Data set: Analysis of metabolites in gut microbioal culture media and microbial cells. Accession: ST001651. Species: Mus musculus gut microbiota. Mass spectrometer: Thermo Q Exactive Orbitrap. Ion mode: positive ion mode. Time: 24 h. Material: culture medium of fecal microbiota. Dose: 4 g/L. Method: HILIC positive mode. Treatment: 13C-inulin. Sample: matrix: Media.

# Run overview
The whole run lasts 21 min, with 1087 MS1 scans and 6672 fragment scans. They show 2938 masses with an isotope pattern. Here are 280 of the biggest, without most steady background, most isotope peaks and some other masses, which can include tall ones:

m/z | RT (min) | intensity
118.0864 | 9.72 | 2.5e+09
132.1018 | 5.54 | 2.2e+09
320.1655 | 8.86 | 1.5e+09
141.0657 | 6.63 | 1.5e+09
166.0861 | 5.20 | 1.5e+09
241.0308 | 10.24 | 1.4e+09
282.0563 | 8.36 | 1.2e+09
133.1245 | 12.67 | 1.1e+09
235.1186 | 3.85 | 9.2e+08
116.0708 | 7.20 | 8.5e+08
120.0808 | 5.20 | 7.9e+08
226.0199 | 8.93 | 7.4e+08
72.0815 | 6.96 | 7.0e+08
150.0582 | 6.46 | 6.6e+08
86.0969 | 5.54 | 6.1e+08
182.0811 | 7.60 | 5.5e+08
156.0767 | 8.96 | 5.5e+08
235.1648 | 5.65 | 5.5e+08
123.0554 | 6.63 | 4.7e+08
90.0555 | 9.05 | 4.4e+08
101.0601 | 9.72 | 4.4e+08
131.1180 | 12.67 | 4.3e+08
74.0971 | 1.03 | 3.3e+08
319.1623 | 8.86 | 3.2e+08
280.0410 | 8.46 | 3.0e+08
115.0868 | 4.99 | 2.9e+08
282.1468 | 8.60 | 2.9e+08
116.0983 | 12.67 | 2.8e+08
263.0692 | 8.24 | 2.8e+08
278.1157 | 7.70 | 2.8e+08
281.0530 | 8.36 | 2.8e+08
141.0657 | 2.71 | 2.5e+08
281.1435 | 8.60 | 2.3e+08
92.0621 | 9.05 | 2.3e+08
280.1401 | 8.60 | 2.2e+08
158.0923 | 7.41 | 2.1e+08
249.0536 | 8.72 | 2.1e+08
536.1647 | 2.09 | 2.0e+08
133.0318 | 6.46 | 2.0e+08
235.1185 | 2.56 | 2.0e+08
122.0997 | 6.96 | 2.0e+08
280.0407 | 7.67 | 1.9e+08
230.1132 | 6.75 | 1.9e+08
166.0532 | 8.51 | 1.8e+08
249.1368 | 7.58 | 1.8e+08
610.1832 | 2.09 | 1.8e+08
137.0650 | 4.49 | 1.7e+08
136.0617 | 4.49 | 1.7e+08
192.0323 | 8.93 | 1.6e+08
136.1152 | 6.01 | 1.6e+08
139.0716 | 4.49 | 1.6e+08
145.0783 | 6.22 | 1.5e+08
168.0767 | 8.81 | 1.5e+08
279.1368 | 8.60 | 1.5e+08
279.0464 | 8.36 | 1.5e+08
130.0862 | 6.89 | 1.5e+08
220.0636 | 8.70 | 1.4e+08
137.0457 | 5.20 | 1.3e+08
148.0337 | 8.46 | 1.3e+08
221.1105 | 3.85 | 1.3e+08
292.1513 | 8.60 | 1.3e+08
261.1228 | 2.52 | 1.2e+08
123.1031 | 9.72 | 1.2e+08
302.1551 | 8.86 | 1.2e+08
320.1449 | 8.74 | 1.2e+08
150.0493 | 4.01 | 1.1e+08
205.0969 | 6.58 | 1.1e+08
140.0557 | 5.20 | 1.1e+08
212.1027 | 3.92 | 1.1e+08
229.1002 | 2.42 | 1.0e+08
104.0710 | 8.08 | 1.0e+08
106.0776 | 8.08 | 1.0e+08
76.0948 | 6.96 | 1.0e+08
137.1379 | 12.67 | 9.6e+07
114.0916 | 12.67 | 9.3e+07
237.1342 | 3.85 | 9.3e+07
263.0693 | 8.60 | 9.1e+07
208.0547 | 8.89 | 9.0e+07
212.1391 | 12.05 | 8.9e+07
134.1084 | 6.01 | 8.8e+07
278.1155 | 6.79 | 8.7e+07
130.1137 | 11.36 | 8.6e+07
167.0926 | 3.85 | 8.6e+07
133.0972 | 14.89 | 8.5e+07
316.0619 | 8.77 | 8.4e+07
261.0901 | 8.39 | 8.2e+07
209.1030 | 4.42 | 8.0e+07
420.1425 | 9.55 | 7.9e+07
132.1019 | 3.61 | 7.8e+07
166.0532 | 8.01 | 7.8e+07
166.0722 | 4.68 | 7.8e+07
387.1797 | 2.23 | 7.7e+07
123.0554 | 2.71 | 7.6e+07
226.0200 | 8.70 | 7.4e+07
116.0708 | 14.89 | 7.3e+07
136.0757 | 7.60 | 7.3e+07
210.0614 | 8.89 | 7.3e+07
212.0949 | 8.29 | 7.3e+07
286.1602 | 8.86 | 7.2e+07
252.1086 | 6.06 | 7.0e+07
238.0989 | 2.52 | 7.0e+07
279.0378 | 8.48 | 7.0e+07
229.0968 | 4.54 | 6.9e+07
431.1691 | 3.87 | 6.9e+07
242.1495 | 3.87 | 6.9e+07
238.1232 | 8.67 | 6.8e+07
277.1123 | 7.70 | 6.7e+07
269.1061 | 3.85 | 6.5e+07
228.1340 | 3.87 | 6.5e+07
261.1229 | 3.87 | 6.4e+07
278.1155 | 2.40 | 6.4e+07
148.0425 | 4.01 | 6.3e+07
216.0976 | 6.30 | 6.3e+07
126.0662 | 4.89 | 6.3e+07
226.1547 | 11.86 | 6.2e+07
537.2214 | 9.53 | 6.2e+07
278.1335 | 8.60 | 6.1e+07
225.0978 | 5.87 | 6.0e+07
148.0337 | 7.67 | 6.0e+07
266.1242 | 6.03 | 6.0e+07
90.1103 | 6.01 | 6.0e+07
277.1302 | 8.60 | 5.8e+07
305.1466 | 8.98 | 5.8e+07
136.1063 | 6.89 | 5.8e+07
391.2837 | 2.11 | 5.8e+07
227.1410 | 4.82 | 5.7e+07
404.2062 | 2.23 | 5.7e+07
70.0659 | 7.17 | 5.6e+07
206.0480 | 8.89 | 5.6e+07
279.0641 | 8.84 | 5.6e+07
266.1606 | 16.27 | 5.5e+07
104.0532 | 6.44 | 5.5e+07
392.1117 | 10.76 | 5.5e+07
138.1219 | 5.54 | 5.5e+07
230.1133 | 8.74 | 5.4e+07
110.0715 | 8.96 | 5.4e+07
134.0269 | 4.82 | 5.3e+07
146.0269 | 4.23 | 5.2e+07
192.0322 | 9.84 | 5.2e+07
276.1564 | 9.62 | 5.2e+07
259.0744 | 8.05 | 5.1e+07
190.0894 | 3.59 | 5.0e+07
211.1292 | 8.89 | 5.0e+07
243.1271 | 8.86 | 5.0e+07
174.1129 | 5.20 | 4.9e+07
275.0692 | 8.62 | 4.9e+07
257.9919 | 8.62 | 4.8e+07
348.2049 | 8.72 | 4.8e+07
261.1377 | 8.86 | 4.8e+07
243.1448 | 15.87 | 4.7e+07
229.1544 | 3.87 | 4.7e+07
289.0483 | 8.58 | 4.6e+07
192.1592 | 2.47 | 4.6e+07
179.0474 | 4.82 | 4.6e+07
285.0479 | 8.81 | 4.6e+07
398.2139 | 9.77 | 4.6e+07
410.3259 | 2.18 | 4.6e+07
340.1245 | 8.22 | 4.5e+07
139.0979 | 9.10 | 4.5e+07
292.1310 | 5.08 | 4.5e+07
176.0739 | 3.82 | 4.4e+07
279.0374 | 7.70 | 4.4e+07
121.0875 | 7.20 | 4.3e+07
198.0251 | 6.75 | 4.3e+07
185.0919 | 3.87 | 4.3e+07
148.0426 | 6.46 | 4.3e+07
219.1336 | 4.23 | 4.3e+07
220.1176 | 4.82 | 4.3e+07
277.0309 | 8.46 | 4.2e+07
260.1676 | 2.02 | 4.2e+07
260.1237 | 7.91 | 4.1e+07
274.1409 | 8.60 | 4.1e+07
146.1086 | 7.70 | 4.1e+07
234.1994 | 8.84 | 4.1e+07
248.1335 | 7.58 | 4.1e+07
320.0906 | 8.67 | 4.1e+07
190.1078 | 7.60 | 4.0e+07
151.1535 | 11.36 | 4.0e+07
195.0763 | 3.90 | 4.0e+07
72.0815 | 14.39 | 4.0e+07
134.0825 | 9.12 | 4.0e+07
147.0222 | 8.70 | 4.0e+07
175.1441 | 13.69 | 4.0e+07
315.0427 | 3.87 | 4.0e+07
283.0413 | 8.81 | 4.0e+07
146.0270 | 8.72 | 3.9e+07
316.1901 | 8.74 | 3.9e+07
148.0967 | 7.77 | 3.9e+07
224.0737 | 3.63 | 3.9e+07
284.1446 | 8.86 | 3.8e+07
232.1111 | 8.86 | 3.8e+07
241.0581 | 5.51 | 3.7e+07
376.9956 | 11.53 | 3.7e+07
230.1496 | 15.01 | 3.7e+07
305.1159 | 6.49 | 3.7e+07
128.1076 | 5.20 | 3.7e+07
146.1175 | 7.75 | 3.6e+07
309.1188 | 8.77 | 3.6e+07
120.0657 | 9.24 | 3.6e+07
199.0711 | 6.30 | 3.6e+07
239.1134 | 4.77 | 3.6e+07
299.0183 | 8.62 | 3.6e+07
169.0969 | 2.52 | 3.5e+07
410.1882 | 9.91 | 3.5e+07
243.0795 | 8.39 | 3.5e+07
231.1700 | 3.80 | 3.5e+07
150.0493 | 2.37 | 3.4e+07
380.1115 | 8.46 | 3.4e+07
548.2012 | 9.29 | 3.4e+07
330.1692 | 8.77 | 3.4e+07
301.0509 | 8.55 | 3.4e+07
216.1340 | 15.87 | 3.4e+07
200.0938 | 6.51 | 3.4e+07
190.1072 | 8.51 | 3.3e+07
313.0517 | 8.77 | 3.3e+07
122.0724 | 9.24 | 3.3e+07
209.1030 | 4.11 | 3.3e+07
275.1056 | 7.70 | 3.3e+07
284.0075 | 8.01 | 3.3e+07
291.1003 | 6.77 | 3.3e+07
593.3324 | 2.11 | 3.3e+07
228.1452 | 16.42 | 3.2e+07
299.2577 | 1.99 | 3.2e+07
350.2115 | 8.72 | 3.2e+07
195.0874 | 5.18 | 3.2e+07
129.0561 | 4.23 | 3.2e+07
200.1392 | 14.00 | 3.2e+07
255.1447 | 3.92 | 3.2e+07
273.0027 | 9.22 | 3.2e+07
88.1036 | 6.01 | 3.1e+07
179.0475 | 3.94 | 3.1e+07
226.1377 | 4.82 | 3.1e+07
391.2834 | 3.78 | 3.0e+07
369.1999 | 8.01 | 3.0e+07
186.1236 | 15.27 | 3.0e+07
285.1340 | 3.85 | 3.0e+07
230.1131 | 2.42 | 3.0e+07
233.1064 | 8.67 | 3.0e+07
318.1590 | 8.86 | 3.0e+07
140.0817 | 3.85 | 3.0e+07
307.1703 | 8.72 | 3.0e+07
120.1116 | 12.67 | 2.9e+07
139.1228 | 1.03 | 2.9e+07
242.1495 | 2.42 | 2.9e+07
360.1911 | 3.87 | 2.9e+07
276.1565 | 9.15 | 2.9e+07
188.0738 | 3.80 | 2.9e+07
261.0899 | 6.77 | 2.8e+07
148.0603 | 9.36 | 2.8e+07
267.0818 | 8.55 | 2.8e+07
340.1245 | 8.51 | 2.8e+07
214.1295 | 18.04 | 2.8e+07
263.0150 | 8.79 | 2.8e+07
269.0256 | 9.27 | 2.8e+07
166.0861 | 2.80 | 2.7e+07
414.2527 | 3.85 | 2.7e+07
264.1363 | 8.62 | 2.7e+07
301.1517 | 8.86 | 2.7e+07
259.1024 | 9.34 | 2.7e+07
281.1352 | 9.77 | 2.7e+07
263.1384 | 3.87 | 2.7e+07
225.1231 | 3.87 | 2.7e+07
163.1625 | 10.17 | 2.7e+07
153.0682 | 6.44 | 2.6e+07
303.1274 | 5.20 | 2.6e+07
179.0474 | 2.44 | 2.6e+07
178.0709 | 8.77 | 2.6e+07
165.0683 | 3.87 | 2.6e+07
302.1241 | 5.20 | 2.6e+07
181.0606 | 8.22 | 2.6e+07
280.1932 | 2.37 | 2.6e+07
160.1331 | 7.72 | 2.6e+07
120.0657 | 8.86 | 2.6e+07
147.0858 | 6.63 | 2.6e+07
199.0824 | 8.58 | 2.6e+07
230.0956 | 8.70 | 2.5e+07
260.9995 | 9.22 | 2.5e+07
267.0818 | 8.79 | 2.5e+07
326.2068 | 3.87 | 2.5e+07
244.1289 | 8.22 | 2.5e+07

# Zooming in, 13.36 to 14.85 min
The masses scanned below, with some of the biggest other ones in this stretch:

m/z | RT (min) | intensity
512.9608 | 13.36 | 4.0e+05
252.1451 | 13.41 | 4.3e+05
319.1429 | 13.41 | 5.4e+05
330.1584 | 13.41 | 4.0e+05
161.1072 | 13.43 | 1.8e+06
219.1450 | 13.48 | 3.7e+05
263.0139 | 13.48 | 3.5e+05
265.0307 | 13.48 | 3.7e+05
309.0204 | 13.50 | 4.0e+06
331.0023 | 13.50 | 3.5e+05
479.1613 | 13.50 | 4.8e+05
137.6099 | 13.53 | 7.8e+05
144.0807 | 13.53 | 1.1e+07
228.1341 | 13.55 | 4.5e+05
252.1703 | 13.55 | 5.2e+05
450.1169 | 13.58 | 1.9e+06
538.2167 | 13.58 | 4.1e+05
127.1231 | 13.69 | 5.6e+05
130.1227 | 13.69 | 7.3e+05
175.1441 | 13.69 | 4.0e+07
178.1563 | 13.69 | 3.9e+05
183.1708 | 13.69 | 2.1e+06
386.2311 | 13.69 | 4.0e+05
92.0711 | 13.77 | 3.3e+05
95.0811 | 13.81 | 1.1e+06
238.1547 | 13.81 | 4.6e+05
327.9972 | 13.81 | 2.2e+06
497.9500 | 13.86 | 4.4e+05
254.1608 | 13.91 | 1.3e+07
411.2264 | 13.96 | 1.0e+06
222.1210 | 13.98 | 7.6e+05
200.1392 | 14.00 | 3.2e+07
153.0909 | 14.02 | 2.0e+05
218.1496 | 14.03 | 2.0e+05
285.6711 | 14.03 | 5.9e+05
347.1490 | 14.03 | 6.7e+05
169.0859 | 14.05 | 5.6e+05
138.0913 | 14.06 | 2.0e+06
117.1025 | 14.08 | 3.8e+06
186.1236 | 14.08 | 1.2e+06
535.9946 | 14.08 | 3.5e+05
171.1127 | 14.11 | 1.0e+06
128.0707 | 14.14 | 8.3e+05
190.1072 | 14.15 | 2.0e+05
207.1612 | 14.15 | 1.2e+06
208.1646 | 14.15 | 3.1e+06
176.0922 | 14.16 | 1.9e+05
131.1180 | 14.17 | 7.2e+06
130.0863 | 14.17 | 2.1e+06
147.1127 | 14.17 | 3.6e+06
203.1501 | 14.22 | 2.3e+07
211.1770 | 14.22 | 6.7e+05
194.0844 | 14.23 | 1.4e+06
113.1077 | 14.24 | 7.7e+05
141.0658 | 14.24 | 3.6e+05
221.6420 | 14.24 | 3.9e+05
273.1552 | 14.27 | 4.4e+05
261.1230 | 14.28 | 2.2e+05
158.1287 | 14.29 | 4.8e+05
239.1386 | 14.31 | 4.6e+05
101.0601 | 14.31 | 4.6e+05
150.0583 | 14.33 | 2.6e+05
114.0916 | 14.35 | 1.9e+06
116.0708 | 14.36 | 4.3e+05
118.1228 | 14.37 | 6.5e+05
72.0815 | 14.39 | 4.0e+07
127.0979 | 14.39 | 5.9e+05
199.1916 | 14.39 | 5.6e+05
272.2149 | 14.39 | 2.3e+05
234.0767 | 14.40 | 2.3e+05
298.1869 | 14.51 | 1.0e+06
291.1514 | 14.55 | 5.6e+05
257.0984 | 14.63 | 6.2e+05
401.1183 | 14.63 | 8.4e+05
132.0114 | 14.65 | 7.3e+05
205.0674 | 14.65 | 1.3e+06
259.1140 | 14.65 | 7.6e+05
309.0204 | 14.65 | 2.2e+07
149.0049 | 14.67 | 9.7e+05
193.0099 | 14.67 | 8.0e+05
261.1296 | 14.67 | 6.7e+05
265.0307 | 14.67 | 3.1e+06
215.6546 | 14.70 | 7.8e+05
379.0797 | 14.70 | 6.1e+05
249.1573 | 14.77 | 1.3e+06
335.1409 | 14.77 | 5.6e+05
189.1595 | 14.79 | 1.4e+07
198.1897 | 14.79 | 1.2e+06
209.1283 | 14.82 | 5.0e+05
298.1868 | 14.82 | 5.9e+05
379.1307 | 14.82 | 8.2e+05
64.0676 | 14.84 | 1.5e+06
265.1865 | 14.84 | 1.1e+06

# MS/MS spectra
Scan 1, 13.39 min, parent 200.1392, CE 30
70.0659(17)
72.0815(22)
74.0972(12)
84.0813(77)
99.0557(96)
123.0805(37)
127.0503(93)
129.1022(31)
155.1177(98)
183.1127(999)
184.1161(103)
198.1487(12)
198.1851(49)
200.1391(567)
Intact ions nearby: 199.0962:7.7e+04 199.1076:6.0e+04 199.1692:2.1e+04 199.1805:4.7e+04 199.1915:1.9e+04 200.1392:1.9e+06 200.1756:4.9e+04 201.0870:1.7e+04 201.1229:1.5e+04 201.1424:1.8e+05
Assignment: The ion is C9H18N3O2+. (p = 1.00).
Peak formulas, by exact mass:
84.0813 C5H10N+
99.0557 C4H7N2O+
127.0503 C5H7N2O2+ (C4H11N lost)
155.1177 C8H15N2O+ (CH3NO lost)
183.1127 C9H15N2O2+ (NH3 lost)
200.1391 C9H18N3O2+ precursor
Candidates for C9H17N3O2 [M+H]+, with the chance of each:
3-(4-aminobutyl)-6-methylpiperazine-2,5-dione, CC1NC(=O)C(CCCCN)NC1=O 0.42
other 0.58

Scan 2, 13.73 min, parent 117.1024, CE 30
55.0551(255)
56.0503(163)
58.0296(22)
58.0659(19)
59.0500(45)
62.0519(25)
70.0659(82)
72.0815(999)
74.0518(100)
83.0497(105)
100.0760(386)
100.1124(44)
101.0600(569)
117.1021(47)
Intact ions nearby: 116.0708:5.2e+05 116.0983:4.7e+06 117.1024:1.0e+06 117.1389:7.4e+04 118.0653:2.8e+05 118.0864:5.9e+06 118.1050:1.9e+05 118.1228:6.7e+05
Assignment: Neutral losses: NH3 to 100.0760, CH3NO to 72.0815. By mass alone: 100.0760 C5H10NO+, 72.0815 C4H10N+, 70.0659 C4H8N+, 56.0503 C3H6N+, 55.0551 C4H7+.

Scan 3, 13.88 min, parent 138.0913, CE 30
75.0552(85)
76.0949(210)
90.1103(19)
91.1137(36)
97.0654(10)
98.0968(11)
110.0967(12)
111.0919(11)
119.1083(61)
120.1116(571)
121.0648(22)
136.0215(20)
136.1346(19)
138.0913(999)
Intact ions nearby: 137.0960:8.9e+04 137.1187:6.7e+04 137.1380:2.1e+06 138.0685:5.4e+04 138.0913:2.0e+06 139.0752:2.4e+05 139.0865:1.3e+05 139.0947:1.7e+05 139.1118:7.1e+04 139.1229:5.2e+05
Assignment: The ion is C8H12NO+. A better scan would help confirm this.

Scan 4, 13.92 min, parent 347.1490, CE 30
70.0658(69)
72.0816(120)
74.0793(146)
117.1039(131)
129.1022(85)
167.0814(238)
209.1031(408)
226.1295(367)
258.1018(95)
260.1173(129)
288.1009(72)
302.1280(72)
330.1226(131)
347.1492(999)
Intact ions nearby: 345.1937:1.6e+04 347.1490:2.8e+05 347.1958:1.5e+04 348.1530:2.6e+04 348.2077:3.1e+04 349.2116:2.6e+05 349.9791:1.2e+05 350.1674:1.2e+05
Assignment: Likely formula C12H22N6O4S ([M+H]+, ion C12H23N6O4S+). (p = 0.78).
Peak formulas, by exact mass:
70.0658 C4H8N+
72.0816 C4H10N+
129.1022 C6H13N2O+
167.0814 C8H11N2O2+
209.1031 C9H13N4O2+
226.1295 C9H16N5O2+
258.1018 C9H16N5O2S+ (C3H7NO2 lost)
260.1173 C9H18N5O2S+ (C3H5NO2 lost)
288.1009 C11H18N3O4S+ (CH5N3 lost)
302.1280 C11H20N5O3S+ (CH3NO lost)
330.1226 C12H20N5O4S+ (NH3 lost)
347.1492 C12H23N6O4S+ precursor

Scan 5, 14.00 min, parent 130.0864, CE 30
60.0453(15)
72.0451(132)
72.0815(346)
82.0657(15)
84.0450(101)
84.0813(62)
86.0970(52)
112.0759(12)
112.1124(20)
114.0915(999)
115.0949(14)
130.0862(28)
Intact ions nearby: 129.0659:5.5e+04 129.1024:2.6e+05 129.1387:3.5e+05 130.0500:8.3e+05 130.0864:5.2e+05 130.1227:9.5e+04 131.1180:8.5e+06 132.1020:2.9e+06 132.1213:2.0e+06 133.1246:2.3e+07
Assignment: Likely formula C6H11NO2 ([M+H]+, ion C6H12NO2+). The spectrum may be mixed.

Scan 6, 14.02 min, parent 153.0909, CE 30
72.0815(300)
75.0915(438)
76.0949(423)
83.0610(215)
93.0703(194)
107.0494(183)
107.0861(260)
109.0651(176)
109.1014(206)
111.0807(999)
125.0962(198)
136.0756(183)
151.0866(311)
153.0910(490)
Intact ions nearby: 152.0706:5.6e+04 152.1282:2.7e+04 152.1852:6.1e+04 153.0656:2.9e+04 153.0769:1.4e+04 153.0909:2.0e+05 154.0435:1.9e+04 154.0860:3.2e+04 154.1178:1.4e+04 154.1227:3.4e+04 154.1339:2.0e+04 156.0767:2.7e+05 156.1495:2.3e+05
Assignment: The ion is C9H13O2+.

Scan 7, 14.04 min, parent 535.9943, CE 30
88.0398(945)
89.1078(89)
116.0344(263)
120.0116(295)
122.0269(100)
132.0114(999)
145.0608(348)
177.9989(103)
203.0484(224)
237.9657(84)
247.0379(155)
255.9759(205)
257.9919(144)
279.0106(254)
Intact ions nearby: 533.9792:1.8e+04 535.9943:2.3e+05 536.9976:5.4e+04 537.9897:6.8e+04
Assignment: By mass alone: 145.0608 C5H9N2O3+, 116.0344 C4H6NO3+, 89.1078 C4H13N2+, 88.0398 C3H6NO2+.

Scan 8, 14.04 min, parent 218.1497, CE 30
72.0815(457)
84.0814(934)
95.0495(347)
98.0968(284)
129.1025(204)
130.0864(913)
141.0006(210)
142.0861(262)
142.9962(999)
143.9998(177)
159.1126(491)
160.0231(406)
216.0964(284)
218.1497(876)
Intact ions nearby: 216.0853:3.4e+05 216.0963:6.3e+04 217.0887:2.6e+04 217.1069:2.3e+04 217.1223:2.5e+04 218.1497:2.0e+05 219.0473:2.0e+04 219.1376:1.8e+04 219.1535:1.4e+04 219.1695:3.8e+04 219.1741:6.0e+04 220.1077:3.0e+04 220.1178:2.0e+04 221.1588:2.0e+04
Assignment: The ion is C9H20N3O3+. This ion alone may not settle the call. (p = 0.96).
Peak formulas, by exact mass:
72.0815 C4H10N+
84.0814 C5H10N+
95.0495 C6H7O+
98.0968 C6H12N+
129.1025 C6H13N2O+ (C3H7NO2 lost)
130.0864 C6H12NO2+ (C3H8N2O lost)
142.0861 C7H12NO2+ (C2H8N2O lost)
159.1126 C7H15N2O2+ (C2H5NO lost)
218.1497 C9H20N3O3+ precursor

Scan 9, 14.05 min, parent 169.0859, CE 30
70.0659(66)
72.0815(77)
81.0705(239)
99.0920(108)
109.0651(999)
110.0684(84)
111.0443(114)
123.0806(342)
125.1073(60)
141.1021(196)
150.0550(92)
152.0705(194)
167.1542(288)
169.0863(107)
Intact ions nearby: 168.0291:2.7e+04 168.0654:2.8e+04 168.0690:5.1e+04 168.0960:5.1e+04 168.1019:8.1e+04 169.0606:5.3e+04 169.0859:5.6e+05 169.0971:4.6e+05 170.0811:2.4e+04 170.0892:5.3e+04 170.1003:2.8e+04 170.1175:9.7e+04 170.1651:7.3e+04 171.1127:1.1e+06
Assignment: Likely formula C9H12O3 ([M+H]+, ion C9H13O3+). (p = 0.89).
Peak formulas, by exact mass:
81.0705 C6H9+ (C3H4O3 lost)
109.0651 C7H9O+ (C2H4O2 lost)
111.0443 C6H7O2+ (C3H6O lost)
123.0806 C8H11O+ (CH2O2 lost)
169.0863 C9H13O3+ precursor

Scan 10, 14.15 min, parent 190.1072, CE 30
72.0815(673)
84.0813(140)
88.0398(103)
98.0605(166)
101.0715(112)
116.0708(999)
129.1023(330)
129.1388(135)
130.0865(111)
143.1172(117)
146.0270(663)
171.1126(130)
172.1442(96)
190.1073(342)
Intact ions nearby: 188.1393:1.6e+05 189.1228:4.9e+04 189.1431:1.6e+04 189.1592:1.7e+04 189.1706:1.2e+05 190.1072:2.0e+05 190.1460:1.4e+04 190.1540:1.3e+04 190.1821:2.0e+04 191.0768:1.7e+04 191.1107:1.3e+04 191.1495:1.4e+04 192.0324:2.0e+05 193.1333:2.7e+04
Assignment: The ion is C8H16NO4+. (p = 1.00).
Peak formulas, by exact mass:
72.0815 C4H10N+
84.0813 C5H10N+
88.0398 C3H6NO2+
98.0605 C5H8NO+ (C3H8O3 lost)
116.0708 C5H10NO2+ (C3H6O2 lost)
130.0865 C6H12NO2+ (C2H4O2 lost)
190.1073 C8H16NO4+ precursor

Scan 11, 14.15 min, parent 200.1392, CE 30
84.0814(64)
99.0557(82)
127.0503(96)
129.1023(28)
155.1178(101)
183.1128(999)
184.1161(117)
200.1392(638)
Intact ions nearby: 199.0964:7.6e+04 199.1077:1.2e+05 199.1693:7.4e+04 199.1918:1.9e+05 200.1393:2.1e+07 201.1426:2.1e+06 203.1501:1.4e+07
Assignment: The ion is C9H18N3O2+. (p = 1.00).
Peak formulas, by exact mass:
84.0814 C5H10N+
99.0557 C4H7N2O+
127.0503 C5H7N2O2+ (C4H11N lost)
155.1178 C8H15N2O+ (CH3NO lost)
183.1128 C9H15N2O2+ (NH3 lost)
200.1392 C9H18N3O2+ precursor
Candidates for C9H17N3O2 [M+H]+, with the chance of each:
3-(4-aminobutyl)-6-methylpiperazine-2,5-dione, CC1NC(=O)C(CCCCN)NC1=O 0.42
other 0.58

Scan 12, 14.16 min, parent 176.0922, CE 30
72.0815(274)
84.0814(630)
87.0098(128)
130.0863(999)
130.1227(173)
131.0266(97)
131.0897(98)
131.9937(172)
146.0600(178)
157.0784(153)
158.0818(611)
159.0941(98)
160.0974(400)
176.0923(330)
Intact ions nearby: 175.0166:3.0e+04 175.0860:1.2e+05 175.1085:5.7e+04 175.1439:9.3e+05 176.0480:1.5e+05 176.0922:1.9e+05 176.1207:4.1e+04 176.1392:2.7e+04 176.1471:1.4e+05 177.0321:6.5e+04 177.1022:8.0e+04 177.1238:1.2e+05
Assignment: The ion is C7H14NO4+. (p = 0.99). Likely class: Carboxylic acids and derivatives.
Peak formulas, by exact mass:
72.0815 C4H10N+
84.0814 C5H10N+ (C2H4O4 lost)
130.0863 C6H12NO2+ (CH2O2 lost)
158.0818 C7H12NO3+ (H2O lost)
176.0923 C7H14NO4+ precursor

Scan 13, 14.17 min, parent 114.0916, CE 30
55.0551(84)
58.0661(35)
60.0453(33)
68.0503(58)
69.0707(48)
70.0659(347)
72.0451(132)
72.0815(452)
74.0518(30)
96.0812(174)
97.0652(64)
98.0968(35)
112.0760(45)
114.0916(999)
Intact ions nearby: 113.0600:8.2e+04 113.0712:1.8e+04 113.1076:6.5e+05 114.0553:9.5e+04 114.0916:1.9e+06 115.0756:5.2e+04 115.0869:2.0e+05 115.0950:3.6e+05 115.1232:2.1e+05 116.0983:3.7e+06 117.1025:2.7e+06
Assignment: The ion is C6H12NO+. (p = 0.99).
Peak formulas, by exact mass:
55.0551 C4H7+ (C2H5NO lost)
58.0661 C3H8N+ (C3H4O lost)
60.0453 C2H6NO+ (C4H6 lost)
68.0503 C4H6N+ (C2H6O lost)
69.0707 C5H9+ (CH3NO lost)
70.0659 C4H8N+ (C2H4O lost)
72.0451 C3H6NO+ (C3H6 lost)
72.0815 C4H10N+ (C2H2O lost)
96.0812 C6H10N+ (H2O lost)
97.0652 C6H9O+ (NH3 lost)
114.0916 C6H12NO+ precursor

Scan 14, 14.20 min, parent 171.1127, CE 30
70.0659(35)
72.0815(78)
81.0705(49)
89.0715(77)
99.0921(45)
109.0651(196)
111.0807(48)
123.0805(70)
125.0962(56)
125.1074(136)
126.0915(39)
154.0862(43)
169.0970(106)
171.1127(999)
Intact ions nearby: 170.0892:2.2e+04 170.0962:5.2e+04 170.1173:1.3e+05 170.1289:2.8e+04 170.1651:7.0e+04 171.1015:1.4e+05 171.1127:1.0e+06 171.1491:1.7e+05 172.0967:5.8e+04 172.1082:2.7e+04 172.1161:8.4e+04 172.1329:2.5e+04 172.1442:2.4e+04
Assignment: Likely formula C8H14N2O2 ([M+H]+, ion C8H15N2O2+). (p = 0.85).
Peak formulas, by exact mass:
70.0659 C4H8N+
72.0815 C4H10N+ (C4H5NO2 lost)
81.0705 C6H9+ (C2H6N2O2 lost)
89.0715 C3H9N2O+ (C5H6O lost)
99.0921 C5H11N2+ (C3H4O2 lost)
109.0651 C7H9O+ (CH6N2O lost)
111.0807 C7H11O+ (CH4N2O lost)
125.1074 C7H13N2+ (CH2O2 lost)
126.0915 C7H12NO+ (CH3NO lost)
154.0862 C8H12NO2+ (NH3 lost)
171.1127 C8H15N2O2+ precursor
Candidates for C8H14N2O2 [M+H]+, with the chance of each:
2-methyl-5-propan-2-yl-2,5-dihydropyrazine-3,6-diol, CC1N=C(O)C(C(C)C)N=C1O 0.16
1,5-diazecane-2,6-dione, O=C1CCCCNC(=O)CCN1 0.03
other 0.81

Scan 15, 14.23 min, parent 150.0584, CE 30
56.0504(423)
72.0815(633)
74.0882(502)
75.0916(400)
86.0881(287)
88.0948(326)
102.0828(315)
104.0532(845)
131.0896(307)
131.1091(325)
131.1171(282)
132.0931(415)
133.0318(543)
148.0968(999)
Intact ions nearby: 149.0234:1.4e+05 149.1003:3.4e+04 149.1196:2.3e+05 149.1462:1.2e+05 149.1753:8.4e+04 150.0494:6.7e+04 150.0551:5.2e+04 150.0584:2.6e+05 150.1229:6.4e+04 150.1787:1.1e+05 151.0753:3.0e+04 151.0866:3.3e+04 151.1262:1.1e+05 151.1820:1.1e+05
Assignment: The ion is C5H12NO2S+. Much of the strong signal is not assigned to this ion. The spectrum may be mixed.

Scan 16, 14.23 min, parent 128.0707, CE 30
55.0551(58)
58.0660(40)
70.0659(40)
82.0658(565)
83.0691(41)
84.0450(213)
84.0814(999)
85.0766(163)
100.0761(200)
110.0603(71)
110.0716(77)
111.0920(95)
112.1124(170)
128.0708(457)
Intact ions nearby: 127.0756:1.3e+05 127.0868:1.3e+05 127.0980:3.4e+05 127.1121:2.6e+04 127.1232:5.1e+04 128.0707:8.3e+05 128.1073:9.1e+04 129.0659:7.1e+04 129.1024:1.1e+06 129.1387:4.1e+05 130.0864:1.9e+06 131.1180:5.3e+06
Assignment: The ion is C6H10NO2+. (p = 0.97).
Peak formulas, by exact mass:
55.0551 C4H7+ (C2H3NO2 lost)
70.0659 C4H8N+ (C2H2O2 lost)
82.0658 C5H8N+ (CH2O2 lost)
84.0450 C4H6NO+ (C2H4O lost)
84.0814 C5H10N+ (CO2 lost)
100.0761 C5H10NO+ (CO lost)
110.0603 C6H8NO+ (H2O lost)
128.0708 C6H10NO2+ precursor

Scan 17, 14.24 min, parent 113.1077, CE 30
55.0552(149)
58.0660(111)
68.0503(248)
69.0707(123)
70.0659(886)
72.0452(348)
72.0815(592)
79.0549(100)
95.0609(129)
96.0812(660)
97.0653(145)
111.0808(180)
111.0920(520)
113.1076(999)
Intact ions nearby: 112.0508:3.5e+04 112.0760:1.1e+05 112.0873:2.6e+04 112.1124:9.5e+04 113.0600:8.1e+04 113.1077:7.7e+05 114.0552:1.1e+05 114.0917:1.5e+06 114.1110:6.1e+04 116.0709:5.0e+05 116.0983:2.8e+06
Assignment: The ion is C6H13N2+. (p = 0.98).
Peak formulas, by exact mass:
55.0552 C4H7+ (C2H6N2 lost)
58.0660 C3H8N+ (C3H5N lost)
68.0503 C4H6N+ (C2H7N lost)
69.0707 C5H9+ (CH4N2 lost)
70.0659 C4H8N+ (C2H5N lost)
72.0815 C4H10N+ (C2H3N lost)
96.0812 C6H10N+ (NH3 lost)
113.1076 C6H13N2+ precursor

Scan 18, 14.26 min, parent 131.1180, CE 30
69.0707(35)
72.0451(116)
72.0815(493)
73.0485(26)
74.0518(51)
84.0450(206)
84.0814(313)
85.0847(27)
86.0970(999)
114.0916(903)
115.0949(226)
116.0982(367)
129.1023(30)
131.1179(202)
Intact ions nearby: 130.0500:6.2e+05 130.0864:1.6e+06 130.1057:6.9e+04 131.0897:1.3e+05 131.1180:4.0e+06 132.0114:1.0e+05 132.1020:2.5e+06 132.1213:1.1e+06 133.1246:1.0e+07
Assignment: [M+H]+ of C6H14N2O. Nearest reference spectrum N-acetylputrescine, O=C(C)NCCCCN; the fit is partial, so an isomer is as likely.
Peak formulas, by exact mass:
72.0451 C3H6NO+ (C3H9N lost)
72.0815 C4H10N+ (C2H5NO lost)
84.0814 C5H10N+ (CH5NO lost)
86.0970 C5H12N+ (CH3NO lost)
114.0916 C6H12NO+ (NH3 lost)
131.1179 C6H15N2O+ precursor

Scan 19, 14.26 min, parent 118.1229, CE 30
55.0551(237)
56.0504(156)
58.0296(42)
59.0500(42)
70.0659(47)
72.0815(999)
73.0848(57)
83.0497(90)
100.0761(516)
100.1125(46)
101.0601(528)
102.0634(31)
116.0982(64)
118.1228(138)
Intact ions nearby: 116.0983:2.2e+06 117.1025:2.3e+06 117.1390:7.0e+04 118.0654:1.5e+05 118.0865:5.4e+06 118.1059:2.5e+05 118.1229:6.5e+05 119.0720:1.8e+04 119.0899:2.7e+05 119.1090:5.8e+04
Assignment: Likely formula C6H15NO ([M+H]+, ion C6H16NO+). (p = 0.96).
Peak formulas, by exact mass:
55.0551 C4H7+
56.0504 C3H6N+
59.0500 C3H7O+ (C3H9N lost)
70.0659 C4H8N+
72.0815 C4H10N+ (C2H6O lost)
100.1125 C6H14N+ (H2O lost)
118.1228 C6H16NO+ precursor
Candidates for C6H15NO [M+H]+, with the chance of each:
N,N-Diethylethanolamine, CCN(CC)CCO 0.30
other 0.70

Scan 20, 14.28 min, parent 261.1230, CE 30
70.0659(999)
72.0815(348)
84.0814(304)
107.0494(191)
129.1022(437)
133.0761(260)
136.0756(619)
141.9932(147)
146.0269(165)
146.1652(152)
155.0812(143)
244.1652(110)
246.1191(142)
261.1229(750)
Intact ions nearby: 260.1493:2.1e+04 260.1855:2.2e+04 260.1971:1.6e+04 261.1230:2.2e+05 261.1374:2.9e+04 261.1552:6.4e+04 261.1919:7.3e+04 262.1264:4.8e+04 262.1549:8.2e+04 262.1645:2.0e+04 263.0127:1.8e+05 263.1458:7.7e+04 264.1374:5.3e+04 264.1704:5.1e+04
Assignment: [M+H]+ of C14H16N2O3; a weak lead is cyclo(tyrosyl-prolyl), O=C1NC(Cc2ccc(O)cc2)C(=O)N2CCCC12 or something close to it. (p = 0.61). Likely class: Carboxylic acids and derivatives.
Peak formulas, by exact mass:
70.0659 C4H8N+
72.0815 C4H10N+
84.0814 C5H10N+
107.0494 C7H7O+
129.1022 C6H13N2O+
133.0761 C8H9N2+
136.0756 C8H10NO+
155.0812 C7H11N2O2+
261.1229 C14H17N2O3+ precursor

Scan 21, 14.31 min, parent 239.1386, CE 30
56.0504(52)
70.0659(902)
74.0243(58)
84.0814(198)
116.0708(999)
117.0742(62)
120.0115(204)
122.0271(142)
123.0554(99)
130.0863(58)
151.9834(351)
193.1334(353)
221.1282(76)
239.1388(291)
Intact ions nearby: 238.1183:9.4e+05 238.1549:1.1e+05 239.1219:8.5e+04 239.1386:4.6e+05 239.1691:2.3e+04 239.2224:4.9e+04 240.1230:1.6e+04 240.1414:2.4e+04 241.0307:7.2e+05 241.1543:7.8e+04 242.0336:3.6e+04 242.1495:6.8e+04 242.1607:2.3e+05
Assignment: The ion is C12H19N2O3+. (p = 0.98).
Peak formulas, by exact mass:
56.0504 C3H6N+
70.0659 C4H8N+
74.0243 C2H4NO2+
84.0814 C5H10N+
116.0708 C5H10NO2+
123.0554 C6H7N2O+
130.0863 C6H12NO2+
193.1334 C11H17N2O+ (CH2O2 lost)
221.1282 C12H17N2O2+ (H2O lost)
239.1388 C12H19N2O3+ precursor

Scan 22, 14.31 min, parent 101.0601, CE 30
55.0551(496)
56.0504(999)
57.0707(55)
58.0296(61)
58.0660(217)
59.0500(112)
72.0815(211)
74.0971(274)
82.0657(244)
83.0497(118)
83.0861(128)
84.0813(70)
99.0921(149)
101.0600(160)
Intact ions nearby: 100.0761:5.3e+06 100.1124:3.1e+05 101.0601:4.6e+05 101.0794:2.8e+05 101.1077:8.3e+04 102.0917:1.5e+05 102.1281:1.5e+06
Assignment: Likely formula C5H8O2 ([M+H]+, ion C5H9O2+).

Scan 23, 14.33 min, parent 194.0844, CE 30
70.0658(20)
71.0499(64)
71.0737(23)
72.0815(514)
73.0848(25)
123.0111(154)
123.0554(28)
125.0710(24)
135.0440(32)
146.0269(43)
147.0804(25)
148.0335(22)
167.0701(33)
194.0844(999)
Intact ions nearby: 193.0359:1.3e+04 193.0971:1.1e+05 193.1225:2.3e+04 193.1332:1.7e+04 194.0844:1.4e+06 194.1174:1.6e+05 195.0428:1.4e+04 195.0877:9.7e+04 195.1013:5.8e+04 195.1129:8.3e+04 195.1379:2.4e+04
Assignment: The ion is C7H16NO3S+. (p = 0.95). Likely class: Organic sulfonic acids and derivatives.
Peak formulas, by exact mass:
71.0499 C4H7O+
72.0815 C4H10N+
123.0111 C3H7O3S+ (C4H9N lost)
146.0269 C5H8NO2S+
194.0844 C7H16NO3S+ precursor
Candidates, with the chance of each:
C=C[N+](C)(C)CCCS(=O)(=O)O as [M]+ (in silico) 0.15
3-[2-hydroxypropyl(methyl)amino]propane-1-sulfonic acid, CC(O)CN(C)CCCS(=O)(=O)O as [M+H-H2O]+ 0.08
C[N+](C)(CCO)CCCS(=O)(=O)[O-] as [M+H-H2O]+ 0.06
other 0.71

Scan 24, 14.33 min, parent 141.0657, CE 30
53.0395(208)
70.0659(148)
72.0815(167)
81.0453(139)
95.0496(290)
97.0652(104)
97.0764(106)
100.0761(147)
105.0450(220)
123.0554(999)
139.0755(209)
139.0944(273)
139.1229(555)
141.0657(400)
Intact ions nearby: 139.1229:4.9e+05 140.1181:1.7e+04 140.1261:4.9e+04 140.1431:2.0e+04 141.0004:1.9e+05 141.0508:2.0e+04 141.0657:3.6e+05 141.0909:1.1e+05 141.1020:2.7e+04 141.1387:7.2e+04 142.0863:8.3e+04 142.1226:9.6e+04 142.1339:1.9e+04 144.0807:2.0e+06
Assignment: Likely formula C6H8N2O2 ([M+H]+, ion C6H9N2O2+). (p = 0.97).
Peak formulas, by exact mass:
53.0395 C4H5+ (C2H4N2O2 lost)
70.0659 C4H8N+ (C2HNO2 lost)
81.0453 C4H5N2+ (C2H4O2 lost)
97.0764 C5H9N2+ (CO2 lost)
105.0450 C6H5N2+ (2 H2O lost)
123.0554 C6H7N2O+ (H2O lost)
141.0657 C6H9N2O2+ precursor
Candidates for C6H8N2O2 [M+H]+, with the chance of each:
imidazole propionate, O=C(O)CCc1c[nH]cn1 0.19
other 0.81

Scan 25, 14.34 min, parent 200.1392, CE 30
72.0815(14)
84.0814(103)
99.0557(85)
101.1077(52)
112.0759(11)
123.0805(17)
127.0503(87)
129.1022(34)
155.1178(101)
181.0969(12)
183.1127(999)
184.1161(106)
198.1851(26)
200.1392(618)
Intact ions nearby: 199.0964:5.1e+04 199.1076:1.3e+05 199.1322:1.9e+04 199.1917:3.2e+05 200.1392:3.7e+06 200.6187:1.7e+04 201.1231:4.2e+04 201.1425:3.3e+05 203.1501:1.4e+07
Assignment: The ion is C9H18N3O2+. (p = 1.00).
Peak formulas, by exact mass:
84.0814 C5H10N+
99.0557 C4H7N2O+
101.1077 C5H13N2+ (C4H5NO2 lost)
127.0503 C5H7N2O2+ (C4H11N lost)
155.1178 C8H15N2O+ (CH3NO lost)
183.1127 C9H15N2O2+ (NH3 lost)
200.1392 C9H18N3O2+ precursor

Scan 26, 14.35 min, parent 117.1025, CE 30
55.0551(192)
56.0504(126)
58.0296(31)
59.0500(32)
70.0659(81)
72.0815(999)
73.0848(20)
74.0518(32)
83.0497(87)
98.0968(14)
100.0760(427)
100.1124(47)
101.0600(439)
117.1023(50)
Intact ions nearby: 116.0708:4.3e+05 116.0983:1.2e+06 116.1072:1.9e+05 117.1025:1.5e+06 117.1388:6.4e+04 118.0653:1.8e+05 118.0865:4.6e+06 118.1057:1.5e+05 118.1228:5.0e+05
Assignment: The ion is C5H13N2O+. (p = 1.00).
Peak formulas, by exact mass:
55.0551 C4H7+ (CH6N2O lost)
56.0504 C3H6N+ (C2H7NO lost)
70.0659 C4H8N+ (CH5NO lost)
72.0815 C4H10N+ (CH3NO lost)
100.0760 C5H10NO+ (NH3 lost)
117.1023 C5H13N2O+ precursor
Candidates for C5H12N2O [M+H]+, with the chance of each:
N-(4-aminobutyl)formamide, NCCCCNC=O (in silico) 0.13
other 0.87

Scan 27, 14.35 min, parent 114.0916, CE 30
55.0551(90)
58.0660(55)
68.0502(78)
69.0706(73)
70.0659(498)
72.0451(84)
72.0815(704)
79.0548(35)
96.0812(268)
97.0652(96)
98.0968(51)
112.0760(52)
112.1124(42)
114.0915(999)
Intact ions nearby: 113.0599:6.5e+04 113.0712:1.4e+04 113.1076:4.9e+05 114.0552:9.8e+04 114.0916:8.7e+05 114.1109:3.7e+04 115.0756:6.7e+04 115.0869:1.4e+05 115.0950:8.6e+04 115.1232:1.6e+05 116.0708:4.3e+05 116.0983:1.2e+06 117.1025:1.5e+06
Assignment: The ion is C6H12NO+. (p = 1.00).
Peak formulas, by exact mass:
55.0551 C4H7+ (C2H5NO lost)
58.0660 C3H8N+ (C3H4O lost)
68.0502 C4H6N+ (C2H6O lost)
69.0706 C5H9+ (CH3NO lost)
70.0659 C4H8N+ (C2H4O lost)
72.0451 C3H6NO+ (C3H6 lost)
72.0815 C4H10N+ (C2H2O lost)
79.0548 C6H7+ (H2O + NH3 lost)
96.0812 C6H10N+ (H2O lost)
97.0652 C6H9O+ (NH3 lost)
114.0915 C6H12NO+ precursor

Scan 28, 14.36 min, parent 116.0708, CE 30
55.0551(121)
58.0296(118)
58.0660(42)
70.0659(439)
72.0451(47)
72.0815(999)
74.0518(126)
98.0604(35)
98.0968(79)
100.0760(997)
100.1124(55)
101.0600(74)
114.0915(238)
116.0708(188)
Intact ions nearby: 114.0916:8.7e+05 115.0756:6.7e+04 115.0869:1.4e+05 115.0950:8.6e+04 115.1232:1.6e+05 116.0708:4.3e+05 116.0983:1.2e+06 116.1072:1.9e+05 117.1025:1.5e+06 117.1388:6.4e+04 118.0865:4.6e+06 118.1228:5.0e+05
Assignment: Likely formula C5H9NO2 ([M+H]+, ion C5H10NO2+). (p = 0.92).
Peak formulas, by exact mass:
55.0551 C4H7+ (CH3NO2 lost)
58.0296 C2H4NO+ (C3H6O lost)
58.0660 C3H8N+ (C2H2O2 lost)
70.0659 C4H8N+ (CH2O2 lost)
72.0451 C3H6NO+ (C2H4O lost)
72.0815 C4H10N+ (CO2 lost)
116.0708 C5H10NO2+ precursor

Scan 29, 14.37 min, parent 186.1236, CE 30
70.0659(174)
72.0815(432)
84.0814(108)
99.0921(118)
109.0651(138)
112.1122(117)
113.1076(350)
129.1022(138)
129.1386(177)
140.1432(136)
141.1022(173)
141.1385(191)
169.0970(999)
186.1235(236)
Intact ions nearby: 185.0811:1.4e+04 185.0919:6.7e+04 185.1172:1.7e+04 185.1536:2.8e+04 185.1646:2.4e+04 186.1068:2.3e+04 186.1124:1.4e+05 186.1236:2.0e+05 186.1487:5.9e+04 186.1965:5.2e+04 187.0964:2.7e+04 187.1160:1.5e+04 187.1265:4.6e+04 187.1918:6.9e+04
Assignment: The ion is C8H16N3O2+. (p = 0.99).
Peak formulas, by exact mass:
70.0659 C4H8N+
72.0815 C4H10N+
84.0814 C5H10N+
99.0921 C5H11N2+ (C3H5NO2 lost)
109.0651 C7H9O+ (CH7N3O lost)
112.1122 C7H14N+ (CH2N2O2 lost)
113.1076 C6H13N2+ (C2H3NO2 lost)
129.1022 C6H13N2O+ (C2H3NO lost)
141.1022 C7H13N2O+ (CH3NO lost)
169.0970 C8H13N2O2+ (NH3 lost)
186.1235 C8H16N3O2+ precursor

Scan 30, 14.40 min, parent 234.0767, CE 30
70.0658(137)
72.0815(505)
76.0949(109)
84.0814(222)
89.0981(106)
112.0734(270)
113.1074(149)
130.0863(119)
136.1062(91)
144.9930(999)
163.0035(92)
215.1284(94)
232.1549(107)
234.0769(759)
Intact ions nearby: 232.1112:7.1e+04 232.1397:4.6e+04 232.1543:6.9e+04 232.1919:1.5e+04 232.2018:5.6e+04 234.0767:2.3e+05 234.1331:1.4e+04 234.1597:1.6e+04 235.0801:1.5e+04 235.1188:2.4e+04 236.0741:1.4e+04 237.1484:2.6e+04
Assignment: Likely formula C7H17NO4S ([M+Na]+, ion C7H17NNaO4S+). A better scan would help confirm this. (p = 0.92).
Peak formulas, by exact mass:
70.0658 C4H8N+
72.0815 C4H10N+
84.0814 C5H10N+
112.0734 C4H11NNaO+
130.0863 C6H12NO2+
144.9930 C3H6NaO3S+ (C4H11NO lost)
163.0035 C3H8NaO4S+ (C4H9N lost)
234.0769 C7H17NNaO4S+ precursor
Candidates for C7H17NO4S [M+Na]+, with the chance of each:
C[N+](C)(CCO)CCCS(=O)(=O)[O-] 0.36
CCN(CCO)CCCS(=O)(=O)O (in silico) 0.04
other 0.60

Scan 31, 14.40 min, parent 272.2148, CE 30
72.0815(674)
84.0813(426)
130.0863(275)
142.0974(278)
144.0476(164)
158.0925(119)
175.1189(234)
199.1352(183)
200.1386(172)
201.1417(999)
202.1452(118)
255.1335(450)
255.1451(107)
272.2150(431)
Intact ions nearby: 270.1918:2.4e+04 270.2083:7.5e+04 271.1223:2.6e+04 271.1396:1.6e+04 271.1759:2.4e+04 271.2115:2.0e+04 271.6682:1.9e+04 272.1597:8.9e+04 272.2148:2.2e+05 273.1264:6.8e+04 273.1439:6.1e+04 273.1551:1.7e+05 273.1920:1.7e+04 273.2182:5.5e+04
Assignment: By mass alone: 84.0813 C5H10N+, 72.0815 C4H10N+.

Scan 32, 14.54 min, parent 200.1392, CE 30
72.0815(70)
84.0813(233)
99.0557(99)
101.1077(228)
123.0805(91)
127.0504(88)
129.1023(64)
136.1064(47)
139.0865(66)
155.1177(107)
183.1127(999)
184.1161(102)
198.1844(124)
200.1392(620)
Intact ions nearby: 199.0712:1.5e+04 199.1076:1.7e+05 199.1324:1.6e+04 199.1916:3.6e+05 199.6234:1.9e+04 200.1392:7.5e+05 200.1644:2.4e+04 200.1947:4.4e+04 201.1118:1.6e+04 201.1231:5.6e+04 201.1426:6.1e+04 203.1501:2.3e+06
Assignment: The ion is C9H18N3O2+. (p = 0.94).
Peak formulas, by exact mass:
72.0815 C4H10N+
84.0813 C5H10N+
99.0557 C4H7N2O+
101.1077 C5H13N2+ (C4H5NO2 lost)
123.0805 C8H11O+ (CH7N3O lost)
127.0504 C5H7N2O2+ (C4H11N lost)
129.1023 C6H13N2O+ (C3H5NO lost)
139.0865 C7H11N2O+ (C2H7NO lost)
155.1177 C8H15N2O+ (CH3NO lost)
183.1127 C9H15N2O2+ (NH3 lost)
200.1392 C9H18N3O2+ precursor

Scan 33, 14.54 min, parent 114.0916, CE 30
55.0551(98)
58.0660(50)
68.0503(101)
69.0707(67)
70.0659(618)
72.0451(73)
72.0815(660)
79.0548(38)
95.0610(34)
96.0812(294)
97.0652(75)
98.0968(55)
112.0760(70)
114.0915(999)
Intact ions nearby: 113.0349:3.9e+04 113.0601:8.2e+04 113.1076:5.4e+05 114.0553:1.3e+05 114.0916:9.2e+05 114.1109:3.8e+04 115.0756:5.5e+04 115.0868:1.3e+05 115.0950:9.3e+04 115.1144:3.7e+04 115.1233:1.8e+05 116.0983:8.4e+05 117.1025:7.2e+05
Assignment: The ion is C6H12NO+. (p = 1.00).
Peak formulas, by exact mass:
55.0551 C4H7+ (C2H5NO lost)
58.0660 C3H8N+ (C3H4O lost)
68.0503 C4H6N+ (C2H6O lost)
69.0707 C5H9+ (CH3NO lost)
70.0659 C4H8N+ (C2H4O lost)
72.0451 C3H6NO+ (C3H6 lost)
72.0815 C4H10N+ (C2H2O lost)
79.0548 C6H7+ (H2O + NH3 lost)
96.0812 C6H10N+ (H2O lost)
97.0652 C6H9O+ (NH3 lost)
114.0915 C6H12NO+ precursor

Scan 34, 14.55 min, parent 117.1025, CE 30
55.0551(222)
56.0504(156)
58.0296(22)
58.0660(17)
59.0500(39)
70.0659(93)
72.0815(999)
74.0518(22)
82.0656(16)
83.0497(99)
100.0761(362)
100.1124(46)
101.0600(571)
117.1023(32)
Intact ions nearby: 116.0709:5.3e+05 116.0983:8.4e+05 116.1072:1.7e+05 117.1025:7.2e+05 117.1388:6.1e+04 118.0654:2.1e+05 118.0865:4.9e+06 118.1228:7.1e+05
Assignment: The ion is C5H13N2O+. (p = 1.00).
Peak formulas, by exact mass:
55.0551 C4H7+ (CH6N2O lost)
56.0504 C3H6N+ (C2H7NO lost)
70.0659 C4H8N+ (CH5NO lost)
72.0815 C4H10N+ (CH3NO lost)
100.0761 C5H10NO+ (NH3 lost)
117.1023 C5H13N2O+ precursor
Candidates for C5H12N2O [M+H]+, with the chance of each:
N-(4-aminobutyl)formamide, NCCCCNC=O (in silico) 0.13
other 0.87

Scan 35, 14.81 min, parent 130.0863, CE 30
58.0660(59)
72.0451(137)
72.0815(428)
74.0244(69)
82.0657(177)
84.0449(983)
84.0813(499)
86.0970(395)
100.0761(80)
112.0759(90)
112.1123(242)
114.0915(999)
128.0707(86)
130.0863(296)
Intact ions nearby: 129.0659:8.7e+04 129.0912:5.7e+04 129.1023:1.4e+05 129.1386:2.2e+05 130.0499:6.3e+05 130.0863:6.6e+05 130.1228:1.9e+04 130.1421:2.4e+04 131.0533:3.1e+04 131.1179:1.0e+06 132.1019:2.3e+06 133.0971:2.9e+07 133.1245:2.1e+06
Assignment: Likely formula C6H11NO2 ([M+H]+, ion C6H12NO2+). (p = 0.87) The spectrum may be mixed.
Peak formulas, by exact mass:
58.0660 C3H8N+ (C3H4O2 lost)
72.0451 C3H6NO+ (C3H6O lost)
72.0815 C4H10N+ (C2H2O2 lost)
74.0244 C2H4NO2+ (C4H8 lost)
82.0657 C5H8N+ (CH4O2 lost)
84.0449 C4H6NO+ (C2H6O lost)
84.0813 C5H10N+ (CH2O2 lost)
86.0970 C5H12N+ (CO2 lost)
100.0761 C5H10NO+ (CH2O lost)
112.0759 C6H10NO+ (H2O lost)
130.0863 C6H12NO2+ precursor

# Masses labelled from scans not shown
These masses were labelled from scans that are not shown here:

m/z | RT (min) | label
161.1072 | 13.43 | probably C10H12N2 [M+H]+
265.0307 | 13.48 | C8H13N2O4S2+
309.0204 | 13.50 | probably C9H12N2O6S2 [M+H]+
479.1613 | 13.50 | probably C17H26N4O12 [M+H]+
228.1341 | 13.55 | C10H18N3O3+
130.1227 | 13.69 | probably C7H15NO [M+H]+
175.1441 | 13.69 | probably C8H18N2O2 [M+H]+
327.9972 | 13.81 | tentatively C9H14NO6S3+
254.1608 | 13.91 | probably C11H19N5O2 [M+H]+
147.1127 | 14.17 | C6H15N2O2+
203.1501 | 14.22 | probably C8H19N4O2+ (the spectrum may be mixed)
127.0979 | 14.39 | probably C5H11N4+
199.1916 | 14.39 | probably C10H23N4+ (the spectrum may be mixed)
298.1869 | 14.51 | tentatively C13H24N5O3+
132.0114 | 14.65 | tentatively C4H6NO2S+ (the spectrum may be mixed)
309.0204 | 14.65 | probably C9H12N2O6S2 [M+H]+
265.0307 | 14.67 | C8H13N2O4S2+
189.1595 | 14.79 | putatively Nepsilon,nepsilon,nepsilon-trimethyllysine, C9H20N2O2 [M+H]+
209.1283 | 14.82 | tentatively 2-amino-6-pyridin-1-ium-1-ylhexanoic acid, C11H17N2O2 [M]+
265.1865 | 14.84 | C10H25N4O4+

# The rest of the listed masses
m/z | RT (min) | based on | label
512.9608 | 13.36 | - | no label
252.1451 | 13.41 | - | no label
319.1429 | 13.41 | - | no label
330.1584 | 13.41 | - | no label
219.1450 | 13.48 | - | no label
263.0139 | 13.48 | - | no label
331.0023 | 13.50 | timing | probably [M+Na]+ of the molecule that gives 309.0204 (C9H12N2O6S2)
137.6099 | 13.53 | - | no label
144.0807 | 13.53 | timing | probably [M+H-NH3]+ of the molecule that gives 161.1072 (C10H12N2)
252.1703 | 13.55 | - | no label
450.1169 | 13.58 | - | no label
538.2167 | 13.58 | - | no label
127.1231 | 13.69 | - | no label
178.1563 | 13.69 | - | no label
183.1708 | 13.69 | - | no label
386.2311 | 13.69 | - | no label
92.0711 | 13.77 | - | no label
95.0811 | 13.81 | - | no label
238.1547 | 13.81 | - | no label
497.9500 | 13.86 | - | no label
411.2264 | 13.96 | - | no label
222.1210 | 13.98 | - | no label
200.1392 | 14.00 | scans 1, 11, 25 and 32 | C9H18N3O2+
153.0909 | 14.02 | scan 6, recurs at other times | probably C9H13O2+ (perhaps background, or a peak's tail)
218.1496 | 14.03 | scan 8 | probably C9H20N3O3+
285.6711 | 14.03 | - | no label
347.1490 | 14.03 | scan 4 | probably C12H22N6O4S [M+H]+
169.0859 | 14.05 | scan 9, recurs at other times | probably C9H12O3 [M+H]+ (perhaps background, or a peak's tail)
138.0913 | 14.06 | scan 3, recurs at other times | probably C8H12NO+ (perhaps background, or a peak's tail)
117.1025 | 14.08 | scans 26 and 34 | C5H13N2O+
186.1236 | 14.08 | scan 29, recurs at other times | C8H16N3O2+ (perhaps background, or a peak's tail)
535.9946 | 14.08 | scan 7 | no label
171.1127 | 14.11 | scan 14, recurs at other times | probably C8H14N2O2 [M+H]+ (perhaps background, or a peak's tail)
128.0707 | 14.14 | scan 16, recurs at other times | C6H10NO2+ (perhaps background, or a peak's tail)
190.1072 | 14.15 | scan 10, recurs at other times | C8H16NO4+ (perhaps background, or a peak's tail)
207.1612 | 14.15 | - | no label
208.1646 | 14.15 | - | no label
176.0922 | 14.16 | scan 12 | C7H14NO4+
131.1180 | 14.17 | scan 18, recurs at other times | tentatively N-acetylputrescine or an isomer, C6H14N2O [M+H]+ (perhaps background, or a peak's tail)
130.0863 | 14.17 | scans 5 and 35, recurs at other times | probably C6H11NO2 [M+H]+ (the spectrum may be mixed) (perhaps background, or a peak's tail)
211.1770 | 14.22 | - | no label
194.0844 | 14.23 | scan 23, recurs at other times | C7H16NO3S+ (perhaps background, or a peak's tail)
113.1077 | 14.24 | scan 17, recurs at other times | C6H13N2+ (perhaps background, or a peak's tail)
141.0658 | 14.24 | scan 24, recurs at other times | probably C6H8N2O2 [M+H]+ (perhaps background, or a peak's tail)
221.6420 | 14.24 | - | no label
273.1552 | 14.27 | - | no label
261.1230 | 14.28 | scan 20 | tentatively cyclo(tyrosyl-prolyl) or an isomer, C14H16N2O3 [M+H]+
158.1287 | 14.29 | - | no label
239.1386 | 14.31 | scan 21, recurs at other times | C12H19N2O3+ (perhaps background, or a peak's tail)
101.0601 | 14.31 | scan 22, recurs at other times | probably C5H8O2 [M+H]+ (perhaps background, or a peak's tail)
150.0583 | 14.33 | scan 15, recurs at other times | probably C5H12NO2S+ (the spectrum may be mixed) (perhaps background, or a peak's tail)
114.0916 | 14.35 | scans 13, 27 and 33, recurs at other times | C6H12NO+ (perhaps background, or a peak's tail)
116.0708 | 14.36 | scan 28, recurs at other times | probably C5H9NO2 [M+H]+ (perhaps background, or a peak's tail)
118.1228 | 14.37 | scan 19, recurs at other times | probably C6H15NO [M+H]+ (perhaps background, or a peak's tail)
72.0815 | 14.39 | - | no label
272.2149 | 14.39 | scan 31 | no label
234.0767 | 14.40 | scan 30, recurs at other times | probably C7H17NO4S [M+Na]+ (perhaps background, or a peak's tail)
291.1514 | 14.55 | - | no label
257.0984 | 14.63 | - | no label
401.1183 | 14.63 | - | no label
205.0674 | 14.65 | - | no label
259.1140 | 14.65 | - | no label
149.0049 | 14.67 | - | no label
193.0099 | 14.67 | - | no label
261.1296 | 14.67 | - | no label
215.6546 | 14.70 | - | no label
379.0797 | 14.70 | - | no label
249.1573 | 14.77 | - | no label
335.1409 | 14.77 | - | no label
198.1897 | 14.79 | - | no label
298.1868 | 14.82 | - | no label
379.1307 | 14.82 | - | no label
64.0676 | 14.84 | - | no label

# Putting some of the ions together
- At 13.43 min, 2 masses probably come from one molecule, C10H12N2: 161.1072 [M+H]+ and 144.0807 [M+H-NH3]+.
- At 13.50 min, 2 masses probably come from one molecule, C9H12N2O6S2: 309.0204 [M+H]+ and 331.0023 [M+Na]+.